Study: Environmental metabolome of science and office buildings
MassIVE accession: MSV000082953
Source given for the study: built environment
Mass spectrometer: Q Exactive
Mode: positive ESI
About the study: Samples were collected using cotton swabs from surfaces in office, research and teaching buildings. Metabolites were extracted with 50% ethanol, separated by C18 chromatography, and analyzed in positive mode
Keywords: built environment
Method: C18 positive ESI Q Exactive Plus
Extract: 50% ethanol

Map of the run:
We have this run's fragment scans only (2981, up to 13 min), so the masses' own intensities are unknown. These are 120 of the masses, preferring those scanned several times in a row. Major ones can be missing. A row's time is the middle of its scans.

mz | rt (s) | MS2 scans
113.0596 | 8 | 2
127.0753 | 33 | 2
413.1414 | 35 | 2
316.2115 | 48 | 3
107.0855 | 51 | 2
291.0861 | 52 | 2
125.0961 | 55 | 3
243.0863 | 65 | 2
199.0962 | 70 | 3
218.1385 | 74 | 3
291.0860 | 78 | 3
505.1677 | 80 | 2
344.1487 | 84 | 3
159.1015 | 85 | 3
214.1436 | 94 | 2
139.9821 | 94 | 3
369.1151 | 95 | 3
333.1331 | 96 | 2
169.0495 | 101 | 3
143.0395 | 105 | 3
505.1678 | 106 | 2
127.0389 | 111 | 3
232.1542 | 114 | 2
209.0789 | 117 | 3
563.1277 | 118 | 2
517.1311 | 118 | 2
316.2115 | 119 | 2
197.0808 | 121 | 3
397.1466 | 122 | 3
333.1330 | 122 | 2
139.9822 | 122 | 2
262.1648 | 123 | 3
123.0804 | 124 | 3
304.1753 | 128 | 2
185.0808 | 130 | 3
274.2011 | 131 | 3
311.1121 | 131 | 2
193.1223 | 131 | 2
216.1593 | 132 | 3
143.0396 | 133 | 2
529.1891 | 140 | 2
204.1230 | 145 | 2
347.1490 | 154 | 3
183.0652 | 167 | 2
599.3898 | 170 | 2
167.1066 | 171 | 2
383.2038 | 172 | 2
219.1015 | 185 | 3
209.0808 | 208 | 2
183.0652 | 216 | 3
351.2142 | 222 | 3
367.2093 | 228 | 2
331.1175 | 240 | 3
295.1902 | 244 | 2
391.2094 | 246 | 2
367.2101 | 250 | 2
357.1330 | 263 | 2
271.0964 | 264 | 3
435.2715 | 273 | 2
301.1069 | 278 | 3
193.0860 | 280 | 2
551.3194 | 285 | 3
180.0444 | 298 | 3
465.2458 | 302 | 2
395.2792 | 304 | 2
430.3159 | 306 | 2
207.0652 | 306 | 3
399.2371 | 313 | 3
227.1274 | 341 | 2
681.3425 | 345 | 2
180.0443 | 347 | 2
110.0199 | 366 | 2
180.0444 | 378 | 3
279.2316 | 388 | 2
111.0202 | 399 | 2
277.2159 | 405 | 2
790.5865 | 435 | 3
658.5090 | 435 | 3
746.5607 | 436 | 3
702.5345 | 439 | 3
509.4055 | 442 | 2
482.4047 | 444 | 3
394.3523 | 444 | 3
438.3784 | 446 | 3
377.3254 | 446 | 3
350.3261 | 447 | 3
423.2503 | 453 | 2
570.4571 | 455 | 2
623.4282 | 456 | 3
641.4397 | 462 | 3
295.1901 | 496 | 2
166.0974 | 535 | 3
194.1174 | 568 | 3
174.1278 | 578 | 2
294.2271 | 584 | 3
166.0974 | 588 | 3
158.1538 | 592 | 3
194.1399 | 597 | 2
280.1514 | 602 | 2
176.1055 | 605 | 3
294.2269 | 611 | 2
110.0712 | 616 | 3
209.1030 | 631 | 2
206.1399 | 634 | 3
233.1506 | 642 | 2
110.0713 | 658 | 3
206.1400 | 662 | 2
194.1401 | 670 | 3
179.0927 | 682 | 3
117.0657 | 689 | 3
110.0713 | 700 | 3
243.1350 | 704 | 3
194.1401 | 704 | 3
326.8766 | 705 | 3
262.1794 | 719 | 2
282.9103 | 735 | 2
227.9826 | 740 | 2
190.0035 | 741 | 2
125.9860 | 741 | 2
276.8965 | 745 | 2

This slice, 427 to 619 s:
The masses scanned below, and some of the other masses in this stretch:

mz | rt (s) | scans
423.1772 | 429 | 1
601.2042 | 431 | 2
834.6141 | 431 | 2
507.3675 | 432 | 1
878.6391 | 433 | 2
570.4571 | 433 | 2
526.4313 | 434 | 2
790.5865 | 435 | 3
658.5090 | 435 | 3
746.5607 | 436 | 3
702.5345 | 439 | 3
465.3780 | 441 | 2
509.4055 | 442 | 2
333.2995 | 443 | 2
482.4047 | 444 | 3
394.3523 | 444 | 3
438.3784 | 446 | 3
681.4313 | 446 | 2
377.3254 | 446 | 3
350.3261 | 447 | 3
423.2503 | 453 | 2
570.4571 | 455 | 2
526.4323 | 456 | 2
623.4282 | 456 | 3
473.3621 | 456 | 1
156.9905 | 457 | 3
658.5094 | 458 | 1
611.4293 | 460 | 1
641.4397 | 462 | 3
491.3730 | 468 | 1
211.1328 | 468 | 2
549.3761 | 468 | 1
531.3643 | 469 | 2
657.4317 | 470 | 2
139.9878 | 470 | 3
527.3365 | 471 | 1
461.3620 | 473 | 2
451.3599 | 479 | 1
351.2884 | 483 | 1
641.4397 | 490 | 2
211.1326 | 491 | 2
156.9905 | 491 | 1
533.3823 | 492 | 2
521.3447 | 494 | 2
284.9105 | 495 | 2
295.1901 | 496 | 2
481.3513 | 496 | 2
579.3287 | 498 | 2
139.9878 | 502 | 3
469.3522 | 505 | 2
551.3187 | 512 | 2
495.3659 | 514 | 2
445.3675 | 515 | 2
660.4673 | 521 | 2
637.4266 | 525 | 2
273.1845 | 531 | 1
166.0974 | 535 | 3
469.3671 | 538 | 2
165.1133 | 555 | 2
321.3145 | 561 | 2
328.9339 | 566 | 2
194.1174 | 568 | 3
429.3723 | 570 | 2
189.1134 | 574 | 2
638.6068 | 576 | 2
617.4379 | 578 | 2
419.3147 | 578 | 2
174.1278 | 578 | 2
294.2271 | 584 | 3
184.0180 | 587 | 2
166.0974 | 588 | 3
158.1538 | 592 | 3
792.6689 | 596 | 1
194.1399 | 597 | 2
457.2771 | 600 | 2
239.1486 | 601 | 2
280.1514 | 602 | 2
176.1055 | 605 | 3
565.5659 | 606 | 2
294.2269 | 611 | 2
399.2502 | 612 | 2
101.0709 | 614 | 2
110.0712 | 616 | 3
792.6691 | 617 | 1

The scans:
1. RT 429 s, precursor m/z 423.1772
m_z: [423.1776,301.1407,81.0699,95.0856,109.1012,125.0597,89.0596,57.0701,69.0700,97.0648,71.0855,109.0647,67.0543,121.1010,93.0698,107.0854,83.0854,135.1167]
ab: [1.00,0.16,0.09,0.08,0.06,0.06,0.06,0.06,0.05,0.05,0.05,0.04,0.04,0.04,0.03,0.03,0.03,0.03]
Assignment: C23H28NaO6+; most likely C23H28O6 as [M+Na]+. No structure assigned. Confidence 0.81.
Peak formulas, by exact mass: m/z 423.1776 precursor; m/z 301.1407 C16H22NaO4+; m/z 135.1167 C10H15+; m/z 125.0597 C7H9O2+; m/z 109.1012 C8H13+; m/z 109.0647 C7H9O+; m/z 107.0854 C8H11+; m/z 97.0648 C6H9O+; m/z 95.0856 C7H11+; m/z 93.0698 C7H9+; m/z 83.0854 C6H11+; m/z 81.0699 C6H9+; m/z 71.0855 C5H11+; m/z 69.0700 C5H9+; m/z 67.0543 C5H7+; m/z 57.0701 C4H9+

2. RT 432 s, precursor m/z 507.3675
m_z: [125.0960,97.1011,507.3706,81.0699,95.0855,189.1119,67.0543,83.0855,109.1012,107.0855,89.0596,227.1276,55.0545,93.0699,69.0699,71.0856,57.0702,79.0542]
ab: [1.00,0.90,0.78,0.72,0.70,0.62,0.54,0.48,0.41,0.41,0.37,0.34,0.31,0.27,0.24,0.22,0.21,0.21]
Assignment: Ion formula C30H51O6+; adduct and structure open. Confidence 0.98.
Peak formulas, by exact mass: m/z 507.3706 precursor; m/z 227.1276 C12H19O4+; m/z 189.1119 C9H17O4+; m/z 109.1012 C8H13+; m/z 107.0855 C8H11+; m/z 97.1011 C7H13+; m/z 95.0855 C7H11+; m/z 93.0699 C7H9+; m/z 83.0855 C6H11+; m/z 81.0699 C6H9+; m/z 79.0542 C6H7+; m/z 71.0856 C5H11+; m/z 69.0699 C5H9+; m/z 67.0543 C5H7+; m/z 57.0702 C4H9+; m/z 55.0545 C4H7+

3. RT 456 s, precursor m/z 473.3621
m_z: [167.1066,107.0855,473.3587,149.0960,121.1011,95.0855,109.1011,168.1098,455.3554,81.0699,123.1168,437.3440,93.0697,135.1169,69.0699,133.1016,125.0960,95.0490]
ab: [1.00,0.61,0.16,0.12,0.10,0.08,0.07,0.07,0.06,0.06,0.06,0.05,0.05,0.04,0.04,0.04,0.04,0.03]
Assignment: Ion formula C30H49O4+; adduct and structure open. Confidence 1.00.
Peak formulas, by exact mass: m/z 473.3587 precursor; m/z 167.1066 C10H15O2+; m/z 149.0960 C10H13O+; m/z 135.1169 C10H15+; m/z 123.1168 C9H15+; m/z 109.1011 C8H13+; m/z 107.0855 C8H11+; m/z 95.0855 C7H11+; m/z 93.0697 C7H9+; m/z 81.0699 C6H9+; m/z 69.0699 C5H9+

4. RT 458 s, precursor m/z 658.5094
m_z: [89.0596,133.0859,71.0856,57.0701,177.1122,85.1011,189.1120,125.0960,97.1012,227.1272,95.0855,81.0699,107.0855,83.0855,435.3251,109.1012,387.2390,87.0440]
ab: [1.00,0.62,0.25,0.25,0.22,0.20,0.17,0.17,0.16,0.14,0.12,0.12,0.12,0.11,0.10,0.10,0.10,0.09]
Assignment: [M+NH4]+ of C33H68O11; a weak lead is C13-Alcohol-10-ethoxylate, CCCCCCCCCCCCCOCCOCCOCCOCCOCCOCCOCCOCCOCCOCCO or something close to it. Confidence 0.52. Likely class: Organooxygen compounds.
Possible structures for C33H68O11 [M+NH4]+ (probability): C13-Alcohol-10-ethoxylate, CCCCCCCCCCCCCOCCOCCOCCOCCOCCOCCOCCOCCOCCOCCO 0.38; CC(C)CCCCCCCCCCOCCOCCOCCOCCOCCOCCOCCOCCOCCOCCO 0.04; other 0.58
Peak formulas, by exact mass: m/z 227.1272 C12H19O4+; m/z 189.1120 C9H17O4+; m/z 177.1122 C8H17O4+; m/z 133.0859 C6H13O3+; m/z 109.1012 C8H13+; m/z 107.0855 C8H11+; m/z 97.1012 C7H13+; m/z 95.0855 C7H11+; m/z 89.0596 C4H9O2+; m/z 87.0440 C4H7O2+; m/z 85.1011 C6H13+; m/z 83.0855 C6H11+; m/z 81.0699 C6H9+; m/z 71.0856 C5H11+; m/z 57.0701 C4H9+

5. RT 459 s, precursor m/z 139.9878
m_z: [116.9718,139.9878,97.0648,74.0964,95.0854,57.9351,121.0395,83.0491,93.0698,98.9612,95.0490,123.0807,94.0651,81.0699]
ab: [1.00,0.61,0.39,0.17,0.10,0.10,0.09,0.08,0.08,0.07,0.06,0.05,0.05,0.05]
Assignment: Reads as inorganic or metal-containing ion. A better scan would help confirm this. Confidence 0.78.

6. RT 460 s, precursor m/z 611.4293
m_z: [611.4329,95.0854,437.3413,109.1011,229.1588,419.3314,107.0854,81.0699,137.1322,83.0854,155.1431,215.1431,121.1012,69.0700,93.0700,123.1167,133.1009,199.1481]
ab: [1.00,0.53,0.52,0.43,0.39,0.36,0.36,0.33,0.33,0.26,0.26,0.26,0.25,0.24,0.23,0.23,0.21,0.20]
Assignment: Ion formula C38H59O6+; adduct and structure open. Confidence 0.93.
Peak formulas, by exact mass: m/z 611.4329 precursor; m/z 437.3413 C30H45O2+; m/z 419.3314 C30H43O+; m/z 229.1588 C16H21O+; m/z 215.1431 C15H19O+; m/z 199.1481 C15H19+; m/z 155.1431 C10H19O+; m/z 137.1322 C10H17+; m/z 133.1009 C10H13+; m/z 123.1167 C9H15+; m/z 109.1011 C8H13+; m/z 107.0854 C8H11+; m/z 95.0854 C7H11+; m/z 93.0700 C7H9+; m/z 83.0854 C6H11+; m/z 81.0699 C6H9+; m/z 69.0700 C5H9+

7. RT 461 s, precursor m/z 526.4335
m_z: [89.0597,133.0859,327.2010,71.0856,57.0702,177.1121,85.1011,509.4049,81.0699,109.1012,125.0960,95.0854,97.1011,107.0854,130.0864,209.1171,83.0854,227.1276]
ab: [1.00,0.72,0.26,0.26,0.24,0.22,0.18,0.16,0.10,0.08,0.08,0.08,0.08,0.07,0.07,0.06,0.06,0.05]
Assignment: [M+NH4]+ of C27H56O8; a weak lead is CCCCCCCCCCCCCOCCOCCOCCOCCOCCOCCOCCO or something close to it. Confidence 0.66. Likely class: Organooxygen compounds.
Peak formulas, by exact mass: m/z 509.4049 C27H57O8+; m/z 327.2010 C14H31O8+; m/z 227.1276 C12H19O4+; m/z 209.1171 C12H17O3+; m/z 109.1012 C8H13+; m/z 107.0854 C8H11+; m/z 97.1011 C7H13+; m/z 95.0854 C7H11+; m/z 85.1011 C6H13+; m/z 83.0854 C6H11+; m/z 81.0699 C6H9+; m/z 71.0856 C5H11+; m/z 57.0702 C4H9+

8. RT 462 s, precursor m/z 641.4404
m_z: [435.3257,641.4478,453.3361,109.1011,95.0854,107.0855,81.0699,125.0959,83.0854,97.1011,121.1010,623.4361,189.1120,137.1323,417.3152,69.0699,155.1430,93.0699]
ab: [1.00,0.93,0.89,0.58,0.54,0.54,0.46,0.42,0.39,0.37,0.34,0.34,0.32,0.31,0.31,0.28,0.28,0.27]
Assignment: Tentative formulas, best first: C39H61O7+ 0.75. If right, neutral C39H60O7, [M+H]+. If C39H61O7+: assigned product ions: 453.3361 C30H45O3+, 435.3257 C30H43O2+, 417.3152 C30H41O+, 189.1120 C9H17O4+, 155.1430 C10H19O+, 137.1323 C10H17+, 109.1011 C8H13+, 107.0855 C8H11+, 97.1011 C7H13+, 95.0854 C7H11+, 93.0699 C7H9+, 83.0854 C6H11+, 81.0699 C6H9+, 69.0699 C5H9+.

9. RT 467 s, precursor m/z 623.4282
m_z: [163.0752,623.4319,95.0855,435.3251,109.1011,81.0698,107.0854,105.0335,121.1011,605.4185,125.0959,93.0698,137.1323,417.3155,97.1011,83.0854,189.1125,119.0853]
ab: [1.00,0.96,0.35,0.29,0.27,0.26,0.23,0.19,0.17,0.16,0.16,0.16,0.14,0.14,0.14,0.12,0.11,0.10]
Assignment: Tentative composition C39H59O6+. A better scan would help confirm this. Confidence 0.72.
Peak formulas, by exact mass: m/z 623.4319 precursor; m/z 605.4185 C39H57O5+; m/z 435.3251 C30H43O2+; m/z 417.3155 C30H41O+; m/z 189.1125 C9H17O4+; m/z 163.0752 C10H11O2+; m/z 137.1323 C10H17+; m/z 119.0853 C9H11+; m/z 109.1011 C8H13+; m/z 107.0854 C8H11+; m/z 105.0335 C7H5O+; m/z 97.1011 C7H13+; m/z 95.0855 C7H11+; m/z 93.0698 C7H9+; m/z 83.0854 C6H11+; m/z 81.0698 C6H9+

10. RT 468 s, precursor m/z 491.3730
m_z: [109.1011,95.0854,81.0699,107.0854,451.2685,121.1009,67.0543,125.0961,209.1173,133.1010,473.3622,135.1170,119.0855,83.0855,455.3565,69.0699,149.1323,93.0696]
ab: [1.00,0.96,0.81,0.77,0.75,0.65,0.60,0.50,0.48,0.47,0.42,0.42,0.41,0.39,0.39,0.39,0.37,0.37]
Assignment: Ion formula C30H51O5+; adduct and structure open. Confidence 1.00.
Peak formulas, by exact mass: m/z 473.3622 C30H49O4+; m/z 209.1173 C12H17O3+; m/z 149.1323 C11H17+; m/z 135.1170 C10H15+; m/z 133.1010 C10H13+; m/z 119.0855 C9H11+; m/z 109.1011 C8H13+; m/z 107.0854 C8H11+; m/z 95.0854 C7H11+; m/z 93.0696 C7H9+; m/z 83.0855 C6H11+; m/z 81.0699 C6H9+; m/z 69.0699 C5H9+; m/z 67.0543 C5H7+

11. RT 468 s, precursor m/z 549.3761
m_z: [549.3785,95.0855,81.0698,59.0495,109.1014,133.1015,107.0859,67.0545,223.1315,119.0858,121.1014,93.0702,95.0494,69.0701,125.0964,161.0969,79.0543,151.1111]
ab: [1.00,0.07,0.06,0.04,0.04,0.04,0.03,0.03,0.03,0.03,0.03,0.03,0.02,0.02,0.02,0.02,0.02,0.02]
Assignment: Precursor ion composition C32H53O7+; no structure assigned.
Peak formulas, by exact mass: m/z 549.3785 precursor; m/z 161.0969 C11H13O+; m/z 151.1111 C10H15O+; m/z 133.1015 C10H13+; m/z 119.0858 C9H11+; m/z 109.1014 C8H13+; m/z 107.0859 C8H11+; m/z 95.0855 C7H11+; m/z 95.0494 C6H7O+; m/z 93.0702 C7H9+; m/z 81.0698 C6H9+; m/z 79.0543 C6H7+; m/z 69.0701 C5H9+; m/z 67.0545 C5H7+; m/z 59.0495 C3H7O+

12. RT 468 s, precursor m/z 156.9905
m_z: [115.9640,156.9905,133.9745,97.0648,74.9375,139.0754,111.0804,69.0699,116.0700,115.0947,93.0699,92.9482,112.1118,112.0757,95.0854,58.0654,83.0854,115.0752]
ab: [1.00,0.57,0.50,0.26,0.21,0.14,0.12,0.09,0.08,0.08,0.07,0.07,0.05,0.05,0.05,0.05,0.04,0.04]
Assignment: Reads as inorganic or metal-containing ion. A better scan would help confirm this. Confidence 0.78.

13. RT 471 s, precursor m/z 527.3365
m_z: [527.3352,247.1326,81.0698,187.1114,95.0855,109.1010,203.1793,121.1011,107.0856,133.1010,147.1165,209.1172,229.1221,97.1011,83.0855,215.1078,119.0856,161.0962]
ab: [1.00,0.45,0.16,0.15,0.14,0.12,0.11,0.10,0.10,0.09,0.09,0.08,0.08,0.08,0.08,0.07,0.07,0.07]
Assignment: Tentative composition C32H47O6+. Confidence 0.63.
Peak formulas, by exact mass: m/z 527.3352 precursor; m/z 247.1326 C15H19O3+; m/z 229.1221 C15H17O2+; m/z 209.1172 C12H17O3+; m/z 203.1793 C15H23+; m/z 187.1114 C13H15O+; m/z 161.0962 C11H13O+; m/z 147.1165 C11H15+; m/z 133.1010 C10H13+; m/z 119.0856 C9H11+; m/z 109.1010 C8H13+; m/z 107.0856 C8H11+; m/z 97.1011 C7H13+; m/z 95.0855 C7H11+; m/z 83.0855 C6H11+; m/z 81.0698 C6H9+

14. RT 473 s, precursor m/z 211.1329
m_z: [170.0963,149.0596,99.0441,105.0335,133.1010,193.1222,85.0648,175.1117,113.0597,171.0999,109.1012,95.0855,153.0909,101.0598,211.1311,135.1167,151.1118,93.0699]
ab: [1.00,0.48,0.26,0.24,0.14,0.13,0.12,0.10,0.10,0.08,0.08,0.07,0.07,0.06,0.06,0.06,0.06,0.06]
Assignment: C12H19O3+; most likely C12H18O3 as [M+H]+. No structure assigned. Confidence 0.92.
Peak formulas, by exact mass: m/z 211.1311 precursor; m/z 193.1222 C12H17O2+; m/z 175.1117 C12H15O+; m/z 153.0909 C9H13O2+; m/z 151.1118 C10H15O+; m/z 149.0596 C9H9O2+; m/z 135.1167 C10H15+; m/z 133.1010 C10H13+; m/z 113.0597 C6H9O2+; m/z 109.1012 C8H13+; m/z 105.0335 C7H5O+; m/z 101.0598 C5H9O2+; m/z 99.0441 C5H7O2+; m/z 95.0855 C7H11+; m/z 93.0699 C7H9+; m/z 85.0648 C5H9O+

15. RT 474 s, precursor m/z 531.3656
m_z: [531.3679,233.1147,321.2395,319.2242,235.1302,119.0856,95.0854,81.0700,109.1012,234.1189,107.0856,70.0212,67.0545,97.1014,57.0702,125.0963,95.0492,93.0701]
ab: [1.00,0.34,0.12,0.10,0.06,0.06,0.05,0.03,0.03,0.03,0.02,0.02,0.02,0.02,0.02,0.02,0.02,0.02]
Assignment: Tentative composition C27H56KO7+. Another ion of the same compound would help confirm this.

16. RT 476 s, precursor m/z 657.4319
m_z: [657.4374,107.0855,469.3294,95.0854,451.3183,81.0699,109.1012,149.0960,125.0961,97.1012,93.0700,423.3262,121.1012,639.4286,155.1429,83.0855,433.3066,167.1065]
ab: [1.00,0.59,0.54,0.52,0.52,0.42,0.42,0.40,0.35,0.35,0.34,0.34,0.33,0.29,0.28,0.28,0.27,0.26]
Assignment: Small ions: 167.1065 C10H15O2+, 155.1429 C10H19O+, 149.0960 C10H13O+, 109.1012 C8H13+, 107.0855 C8H11+, 97.1012 C7H13+, 95.0854 C7H11+, 93.0700 C7H9+, 83.0855 C6H11+, 81.0699 C6H9+. Tentative formulas, best first: C37H62NaO8+ 0.15.

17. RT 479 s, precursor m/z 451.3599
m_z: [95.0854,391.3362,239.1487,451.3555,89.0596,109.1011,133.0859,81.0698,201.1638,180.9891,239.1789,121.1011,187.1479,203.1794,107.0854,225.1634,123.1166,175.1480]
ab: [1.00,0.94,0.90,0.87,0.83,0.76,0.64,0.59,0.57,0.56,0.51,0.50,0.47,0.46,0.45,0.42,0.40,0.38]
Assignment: Small ions: 133.0859 C6H13O3+, 123.1166 C9H15+, 109.1011 C8H13+, 107.0854 C8H11+, 95.0854 C7H11+, 89.0596 C4H9O2+, 81.0698 C6H9+. Possible markers: 133.0859 (polyethylene glycol unit), 89.0596 (polyethylene glycol unit).

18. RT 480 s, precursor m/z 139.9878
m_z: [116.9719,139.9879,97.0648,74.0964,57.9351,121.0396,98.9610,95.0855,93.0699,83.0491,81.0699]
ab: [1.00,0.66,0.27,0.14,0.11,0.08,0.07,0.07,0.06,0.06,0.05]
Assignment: Reads as inorganic or metal-containing ion. A better scan would help confirm this. Confidence 0.78.

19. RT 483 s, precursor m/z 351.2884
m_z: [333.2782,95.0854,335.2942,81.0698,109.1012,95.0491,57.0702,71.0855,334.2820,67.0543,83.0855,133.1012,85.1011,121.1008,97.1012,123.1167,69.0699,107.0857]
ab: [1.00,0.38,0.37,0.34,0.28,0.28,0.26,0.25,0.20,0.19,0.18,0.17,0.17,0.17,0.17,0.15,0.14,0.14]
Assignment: Ion formula C22H39O3+; adduct and structure open. Confidence 1.00.
Peak formulas, by exact mass: m/z 333.2782 C22H37O2+; m/z 133.1012 C10H13+; m/z 123.1167 C9H15+; m/z 109.1012 C8H13+; m/z 107.0857 C8H11+; m/z 97.1012 C7H13+; m/z 95.0854 C7H11+; m/z 95.0491 C6H7O+; m/z 85.1011 C6H13+; m/z 83.0855 C6H11+; m/z 81.0698 C6H9+; m/z 71.0855 C5H11+; m/z 69.0699 C5H9+; m/z 67.0543 C5H7+; m/z 57.0702 C4H9+

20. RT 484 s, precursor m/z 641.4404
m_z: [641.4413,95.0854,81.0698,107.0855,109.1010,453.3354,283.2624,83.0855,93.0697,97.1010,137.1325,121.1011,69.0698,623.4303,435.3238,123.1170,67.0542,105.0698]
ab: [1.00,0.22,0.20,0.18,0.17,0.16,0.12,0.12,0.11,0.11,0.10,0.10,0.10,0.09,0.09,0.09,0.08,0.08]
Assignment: Tentative composition C39H61O7+. A better scan would help confirm this. Confidence 0.85.
Peak formulas, by exact mass: m/z 641.4413 precursor; m/z 623.4303 C39H59O6+; m/z 453.3354 C30H45O3+; m/z 283.2624 C18H35O2+; m/z 137.1325 C10H17+; m/z 123.1170 C9H15+; m/z 109.1010 C8H13+; m/z 107.0855 C8H11+; m/z 105.0698 C8H9+; m/z 97.1010 C7H13+; m/z 95.0854 C7H11+; m/z 93.0697 C7H9+; m/z 83.0855 C6H11+; m/z 81.0698 C6H9+; m/z 69.0698 C5H9+; m/z 67.0542 C5H7+

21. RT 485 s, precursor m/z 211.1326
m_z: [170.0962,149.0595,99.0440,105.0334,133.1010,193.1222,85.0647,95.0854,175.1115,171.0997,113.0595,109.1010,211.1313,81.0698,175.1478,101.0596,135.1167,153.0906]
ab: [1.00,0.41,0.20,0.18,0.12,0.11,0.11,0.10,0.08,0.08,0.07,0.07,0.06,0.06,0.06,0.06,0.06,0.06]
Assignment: C12H19O3+; most likely C12H18O3 as [M+H]+. No structure assigned. Confidence 0.91.
Peak formulas, by exact mass: m/z 211.1313 precursor; m/z 193.1222 C12H17O2+; m/z 175.1115 C12H15O+; m/z 153.0906 C9H13O2+; m/z 149.0595 C9H9O2+; m/z 135.1167 C10H15+; m/z 133.1010 C10H13+; m/z 113.0595 C6H9O2+; m/z 109.1010 C8H13+; m/z 105.0334 C7H5O+; m/z 101.0596 C5H9O2+; m/z 99.0440 C5H7O2+; m/z 95.0854 C7H11+; m/z 85.0647 C5H9O+; m/z 81.0698 C6H9+

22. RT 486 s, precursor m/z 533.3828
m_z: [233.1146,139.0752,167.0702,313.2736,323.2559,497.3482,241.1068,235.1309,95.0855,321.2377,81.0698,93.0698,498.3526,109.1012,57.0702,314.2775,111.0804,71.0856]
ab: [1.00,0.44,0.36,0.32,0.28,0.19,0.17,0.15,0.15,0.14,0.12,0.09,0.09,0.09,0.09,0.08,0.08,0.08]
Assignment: Small ions: 167.0702 C9H11O3+, 139.0752 C8H11O2+, 111.0804 C7H11O+, 109.1012 C8H13+, 95.0855 C7H11+, 93.0698 C7H9+, 81.0698 C6H9+, 71.0856 C5H11+, 57.0702 C4H9+.

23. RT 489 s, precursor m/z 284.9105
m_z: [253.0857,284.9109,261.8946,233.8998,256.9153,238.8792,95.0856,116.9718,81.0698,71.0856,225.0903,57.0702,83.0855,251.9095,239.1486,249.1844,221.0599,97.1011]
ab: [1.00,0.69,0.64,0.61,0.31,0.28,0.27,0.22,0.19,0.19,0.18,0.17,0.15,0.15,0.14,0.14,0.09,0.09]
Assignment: Reads as inorganic or metal-containing ion. A better scan would help confirm this. Confidence 0.78.

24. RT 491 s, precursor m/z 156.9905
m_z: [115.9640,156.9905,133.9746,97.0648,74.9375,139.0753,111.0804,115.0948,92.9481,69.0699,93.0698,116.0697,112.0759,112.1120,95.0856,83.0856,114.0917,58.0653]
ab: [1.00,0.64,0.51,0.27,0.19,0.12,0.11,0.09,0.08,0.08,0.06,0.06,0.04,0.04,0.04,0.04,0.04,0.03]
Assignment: Reads as inorganic or metal-containing ion. A better scan would help confirm this. Confidence 0.78.

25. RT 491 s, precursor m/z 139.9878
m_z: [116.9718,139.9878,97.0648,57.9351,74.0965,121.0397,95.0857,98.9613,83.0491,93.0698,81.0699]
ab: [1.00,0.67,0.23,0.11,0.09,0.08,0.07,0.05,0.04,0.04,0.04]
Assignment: Reads as inorganic or metal-containing ion. A better scan would help confirm this. Confidence 0.78.

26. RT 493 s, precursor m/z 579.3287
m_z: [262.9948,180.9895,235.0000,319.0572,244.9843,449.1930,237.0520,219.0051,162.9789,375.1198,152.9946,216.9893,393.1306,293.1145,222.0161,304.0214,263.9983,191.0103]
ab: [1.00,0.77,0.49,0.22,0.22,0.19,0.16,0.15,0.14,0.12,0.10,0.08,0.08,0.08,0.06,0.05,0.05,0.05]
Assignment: Tentative composition C28H52O10P+. Confidence 0.67.
Peak formulas, by exact mass: m/z 449.1930 C20H34O9P+; m/z 393.1306 C16H26O9P+; m/z 293.1145 C12H22O6P+; m/z 262.9948 C8H8O8P+; m/z 244.9843 C8H6O7P+; m/z 237.0520 C8H14O6P+; m/z 235.0000 C7H8O7P+; m/z 219.0051 C7H8O6P+; m/z 216.9893 C7H6O6P+; m/z 191.0103 C6H8O5P+; m/z 180.9895 C4H6O6P+; m/z 162.9789 C4H4O5P+; m/z 152.9946 C3H6O5P+

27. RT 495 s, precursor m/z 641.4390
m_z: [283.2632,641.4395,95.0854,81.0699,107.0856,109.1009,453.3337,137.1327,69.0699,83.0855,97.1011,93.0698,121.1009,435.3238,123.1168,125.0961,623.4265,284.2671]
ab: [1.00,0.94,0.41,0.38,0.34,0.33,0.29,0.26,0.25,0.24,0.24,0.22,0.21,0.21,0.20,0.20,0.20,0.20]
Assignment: Tentative composition C39H61O7+. A better scan would help confirm this. Confidence 0.78.
Peak formulas, by exact mass: m/z 641.4395 precursor; m/z 283.2632 C18H35O2+; m/z 137.1327 C10H17+; m/z 123.1168 C9H15+; m/z 109.1009 C8H13+; m/z 107.0856 C8H11+; m/z 97.1011 C7H13+; m/z 95.0854 C7H11+; m/z 93.0698 C7H9+; m/z 83.0855 C6H11+; m/z 81.0699 C6H9+; m/z 69.0699 C5H9+

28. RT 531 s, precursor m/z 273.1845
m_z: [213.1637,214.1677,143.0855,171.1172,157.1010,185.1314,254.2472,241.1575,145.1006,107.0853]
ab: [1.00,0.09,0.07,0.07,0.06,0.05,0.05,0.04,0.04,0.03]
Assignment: Ion formula C18H25O2+; adduct and structure open. Confidence 0.99.
Peak formulas, by exact mass: m/z 213.1637 C16H21+; m/z 185.1314 C14H17+; m/z 171.1172 C13H15+; m/z 157.1010 C12H13+; m/z 143.0855 C11H11+

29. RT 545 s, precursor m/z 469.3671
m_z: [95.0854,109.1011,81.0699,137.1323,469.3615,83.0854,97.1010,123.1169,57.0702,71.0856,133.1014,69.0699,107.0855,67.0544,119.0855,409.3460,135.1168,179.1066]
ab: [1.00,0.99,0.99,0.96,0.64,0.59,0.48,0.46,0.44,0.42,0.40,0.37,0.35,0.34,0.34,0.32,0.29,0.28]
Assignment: Neutral losses: C2H4O2 to 409.3460. Small ions: 137.1323 C10H17+, 135.1168 C10H15+, 133.1014 C10H13+, 123.1169 C9H15+, 119.0855 C9H11+, 109.1011 C8H13+, 107.0855 C8H11+, 97.1010 C7H13+, 95.0854 C7H11+, 83.0854 C6H11+, 81.0699 C6H9+, 71.0856 C5H11+, 69.0699 C5H9+, 67.0544 C5H7+, 57.0702 C4H9+.

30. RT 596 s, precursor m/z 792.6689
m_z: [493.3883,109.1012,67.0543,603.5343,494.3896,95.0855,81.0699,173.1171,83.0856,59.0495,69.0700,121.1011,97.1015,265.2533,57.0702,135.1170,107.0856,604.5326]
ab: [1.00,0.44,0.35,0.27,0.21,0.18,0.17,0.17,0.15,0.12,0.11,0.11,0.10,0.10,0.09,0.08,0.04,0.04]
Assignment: Tentative composition C48H90NO7+.
Peak formulas, by exact mass: m/z 603.5343 C39H71O4+; m/z 493.3883 C30H53O5+; m/z 265.2533 C18H33O+; m/z 173.1171 C9H17O3+; m/z 135.1170 C10H15+; m/z 109.1012 C8H13+; m/z 97.1015 C7H13+; m/z 95.0855 C7H11+; m/z 83.0856 C6H11+; m/z 81.0699 C6H9+; m/z 69.0700 C5H9+; m/z 67.0543 C5H7+; m/z 59.0495 C3H7O+; m/z 57.0702 C4H9+

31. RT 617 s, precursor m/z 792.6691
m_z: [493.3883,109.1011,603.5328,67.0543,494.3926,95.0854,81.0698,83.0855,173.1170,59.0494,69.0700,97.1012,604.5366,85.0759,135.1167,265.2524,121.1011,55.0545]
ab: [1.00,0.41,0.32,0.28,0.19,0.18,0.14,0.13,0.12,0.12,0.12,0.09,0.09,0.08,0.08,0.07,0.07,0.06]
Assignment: Tentative composition C48H90NO7+.
Peak formulas, by exact mass: m/z 603.5328 C39H71O4+; m/z 493.3883 C30H53O5+; m/z 265.2524 C18H33O+; m/z 173.1170 C9H17O3+; m/z 135.1167 C10H15+; m/z 109.1011 C8H13+; m/z 97.1012 C7H13+; m/z 95.0854 C7H11+; m/z 83.0855 C6H11+; m/z 81.0698 C6H9+; m/z 69.0700 C5H9+; m/z 67.0543 C5H7+; m/z 59.0494 C3H7O+; m/z 55.0545 C4H7+

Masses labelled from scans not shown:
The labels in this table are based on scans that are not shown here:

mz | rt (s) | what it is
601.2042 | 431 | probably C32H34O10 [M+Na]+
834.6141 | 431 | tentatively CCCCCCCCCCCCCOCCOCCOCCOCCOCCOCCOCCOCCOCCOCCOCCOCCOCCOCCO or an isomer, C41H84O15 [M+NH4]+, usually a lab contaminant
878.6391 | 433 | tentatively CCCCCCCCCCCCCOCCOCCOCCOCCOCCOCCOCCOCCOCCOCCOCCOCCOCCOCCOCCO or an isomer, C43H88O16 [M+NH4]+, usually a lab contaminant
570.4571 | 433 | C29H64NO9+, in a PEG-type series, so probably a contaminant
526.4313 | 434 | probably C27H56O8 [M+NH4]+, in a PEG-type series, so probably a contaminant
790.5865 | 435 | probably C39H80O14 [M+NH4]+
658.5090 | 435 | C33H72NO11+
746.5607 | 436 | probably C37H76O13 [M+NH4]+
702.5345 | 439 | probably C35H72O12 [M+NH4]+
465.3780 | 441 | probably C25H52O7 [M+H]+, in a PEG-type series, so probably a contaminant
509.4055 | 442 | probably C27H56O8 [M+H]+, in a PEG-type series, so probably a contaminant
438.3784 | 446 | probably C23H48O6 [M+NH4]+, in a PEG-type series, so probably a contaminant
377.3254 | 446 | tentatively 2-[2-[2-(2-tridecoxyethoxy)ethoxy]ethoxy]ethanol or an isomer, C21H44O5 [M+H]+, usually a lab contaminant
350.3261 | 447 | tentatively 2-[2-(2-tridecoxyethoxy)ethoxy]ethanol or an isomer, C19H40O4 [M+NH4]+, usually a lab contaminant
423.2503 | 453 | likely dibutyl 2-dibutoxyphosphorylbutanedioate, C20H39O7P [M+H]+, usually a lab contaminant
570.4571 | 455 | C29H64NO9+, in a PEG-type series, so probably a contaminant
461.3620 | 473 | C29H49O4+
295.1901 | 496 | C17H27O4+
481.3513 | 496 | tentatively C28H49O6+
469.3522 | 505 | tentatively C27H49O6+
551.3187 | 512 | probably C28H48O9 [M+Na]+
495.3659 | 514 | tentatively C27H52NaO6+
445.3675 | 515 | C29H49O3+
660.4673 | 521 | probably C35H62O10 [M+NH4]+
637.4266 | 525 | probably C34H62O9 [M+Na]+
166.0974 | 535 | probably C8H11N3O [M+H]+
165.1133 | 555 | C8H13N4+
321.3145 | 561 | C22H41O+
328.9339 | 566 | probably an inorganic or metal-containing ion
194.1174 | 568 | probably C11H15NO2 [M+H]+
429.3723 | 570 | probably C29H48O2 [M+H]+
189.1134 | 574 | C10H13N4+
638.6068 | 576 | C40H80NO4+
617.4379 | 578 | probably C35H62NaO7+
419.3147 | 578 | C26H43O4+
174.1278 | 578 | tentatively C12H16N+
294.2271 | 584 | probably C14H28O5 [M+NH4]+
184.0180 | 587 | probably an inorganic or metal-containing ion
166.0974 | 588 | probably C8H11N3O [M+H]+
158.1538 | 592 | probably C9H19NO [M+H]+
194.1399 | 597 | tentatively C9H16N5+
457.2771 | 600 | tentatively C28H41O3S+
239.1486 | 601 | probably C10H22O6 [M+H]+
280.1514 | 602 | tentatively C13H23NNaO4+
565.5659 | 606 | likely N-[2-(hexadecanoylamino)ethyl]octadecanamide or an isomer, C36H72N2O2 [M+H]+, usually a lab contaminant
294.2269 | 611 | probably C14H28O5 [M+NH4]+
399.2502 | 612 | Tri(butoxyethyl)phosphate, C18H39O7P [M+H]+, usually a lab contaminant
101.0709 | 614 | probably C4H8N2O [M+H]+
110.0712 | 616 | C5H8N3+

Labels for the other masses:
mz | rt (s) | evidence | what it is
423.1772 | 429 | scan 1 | probably C23H28O6 [M+Na]+
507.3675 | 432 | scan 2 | C30H51O6+
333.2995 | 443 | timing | probably [M+H]+ of the molecule that gives 350.3261 (tentatively 2-[2-(2-tridecoxyethoxy)ethoxy]ethanol or an isomer), usually a lab contaminant
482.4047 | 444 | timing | probably [M+NH4]+ of the molecule that gives 465.3780 (C25H52O7), in a PEG-type series, so probably a contaminant
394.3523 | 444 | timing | probably [M+NH4]+ of the molecule that gives 377.3254 (C21H44O5), usually a lab contaminant
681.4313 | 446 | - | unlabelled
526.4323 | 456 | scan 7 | tentatively CCCCCCCCCCCCCOCCOCCOCCOCCOCCOCCOCCO or an isomer, C27H56O8 [M+NH4]+, usually a lab contaminant
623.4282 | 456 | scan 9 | tentatively C39H59O6+
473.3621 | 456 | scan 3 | C30H49O4+
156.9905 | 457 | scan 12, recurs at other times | probably an inorganic or metal-containing ion (perhaps background, or a peak's tail)
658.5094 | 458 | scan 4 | tentatively C13-Alcohol-10-ethoxylate or an isomer, C33H68O11 [M+NH4]+, usually a lab contaminant
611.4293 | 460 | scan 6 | C38H59O6+
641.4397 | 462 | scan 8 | unlabelled
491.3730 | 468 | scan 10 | C30H51O5+
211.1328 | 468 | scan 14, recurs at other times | probably C12H18O3 [M+H]+ (perhaps background, or a peak's tail)
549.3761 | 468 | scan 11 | C32H53O7+
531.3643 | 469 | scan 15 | tentatively C27H56KO7+
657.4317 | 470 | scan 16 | unlabelled
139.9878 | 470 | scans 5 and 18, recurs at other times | probably an inorganic or metal-containing ion (perhaps background, or a peak's tail)
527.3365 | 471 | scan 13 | tentatively C32H47O6+
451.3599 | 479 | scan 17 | unlabelled
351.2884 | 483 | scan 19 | C22H39O3+
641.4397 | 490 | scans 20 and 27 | tentatively C39H61O7+
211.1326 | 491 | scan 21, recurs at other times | probably C12H18O3 [M+H]+ (perhaps background, or a peak's tail)
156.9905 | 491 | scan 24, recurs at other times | probably an inorganic or metal-containing ion (perhaps background, or a peak's tail)
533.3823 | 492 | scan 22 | unlabelled
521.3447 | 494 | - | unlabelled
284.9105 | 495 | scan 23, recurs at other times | probably an inorganic or metal-containing ion (perhaps background, or a peak's tail)
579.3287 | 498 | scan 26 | tentatively C28H52O10P+
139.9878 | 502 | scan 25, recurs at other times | probably an inorganic or metal-containing ion (perhaps background, or a peak's tail)
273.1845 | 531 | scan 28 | C18H25O2+
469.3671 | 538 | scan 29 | unlabelled
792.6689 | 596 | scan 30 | tentatively C48H90NO7+
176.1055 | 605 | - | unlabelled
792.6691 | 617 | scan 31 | tentatively C48H90NO7+

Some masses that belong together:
- At 441 s, 2 masses probably come from one molecule, C25H52O7, in a PEG-type series, so probably a contaminant: 465.3780 [M+H]+ and 482.4047 [M+NH4]+.
- At 446 s, 2 masses probably come from one molecule, tentatively 2-[2-[2-(2-tridecoxyethoxy)ethoxy]ethoxy]ethanol or an isomer (C21H44O5), usually a lab contaminant: 377.3254 [M+H]+ and 394.3523 [M+NH4]+.
- At 447 s, 2 masses probably come from one molecule, tentatively 2-[2-(2-tridecoxyethoxy)ethoxy]ethanol or an isomer (C19H40O4), usually a lab contaminant: 350.3261 [M+NH4]+ and 333.2995 [M+H]+.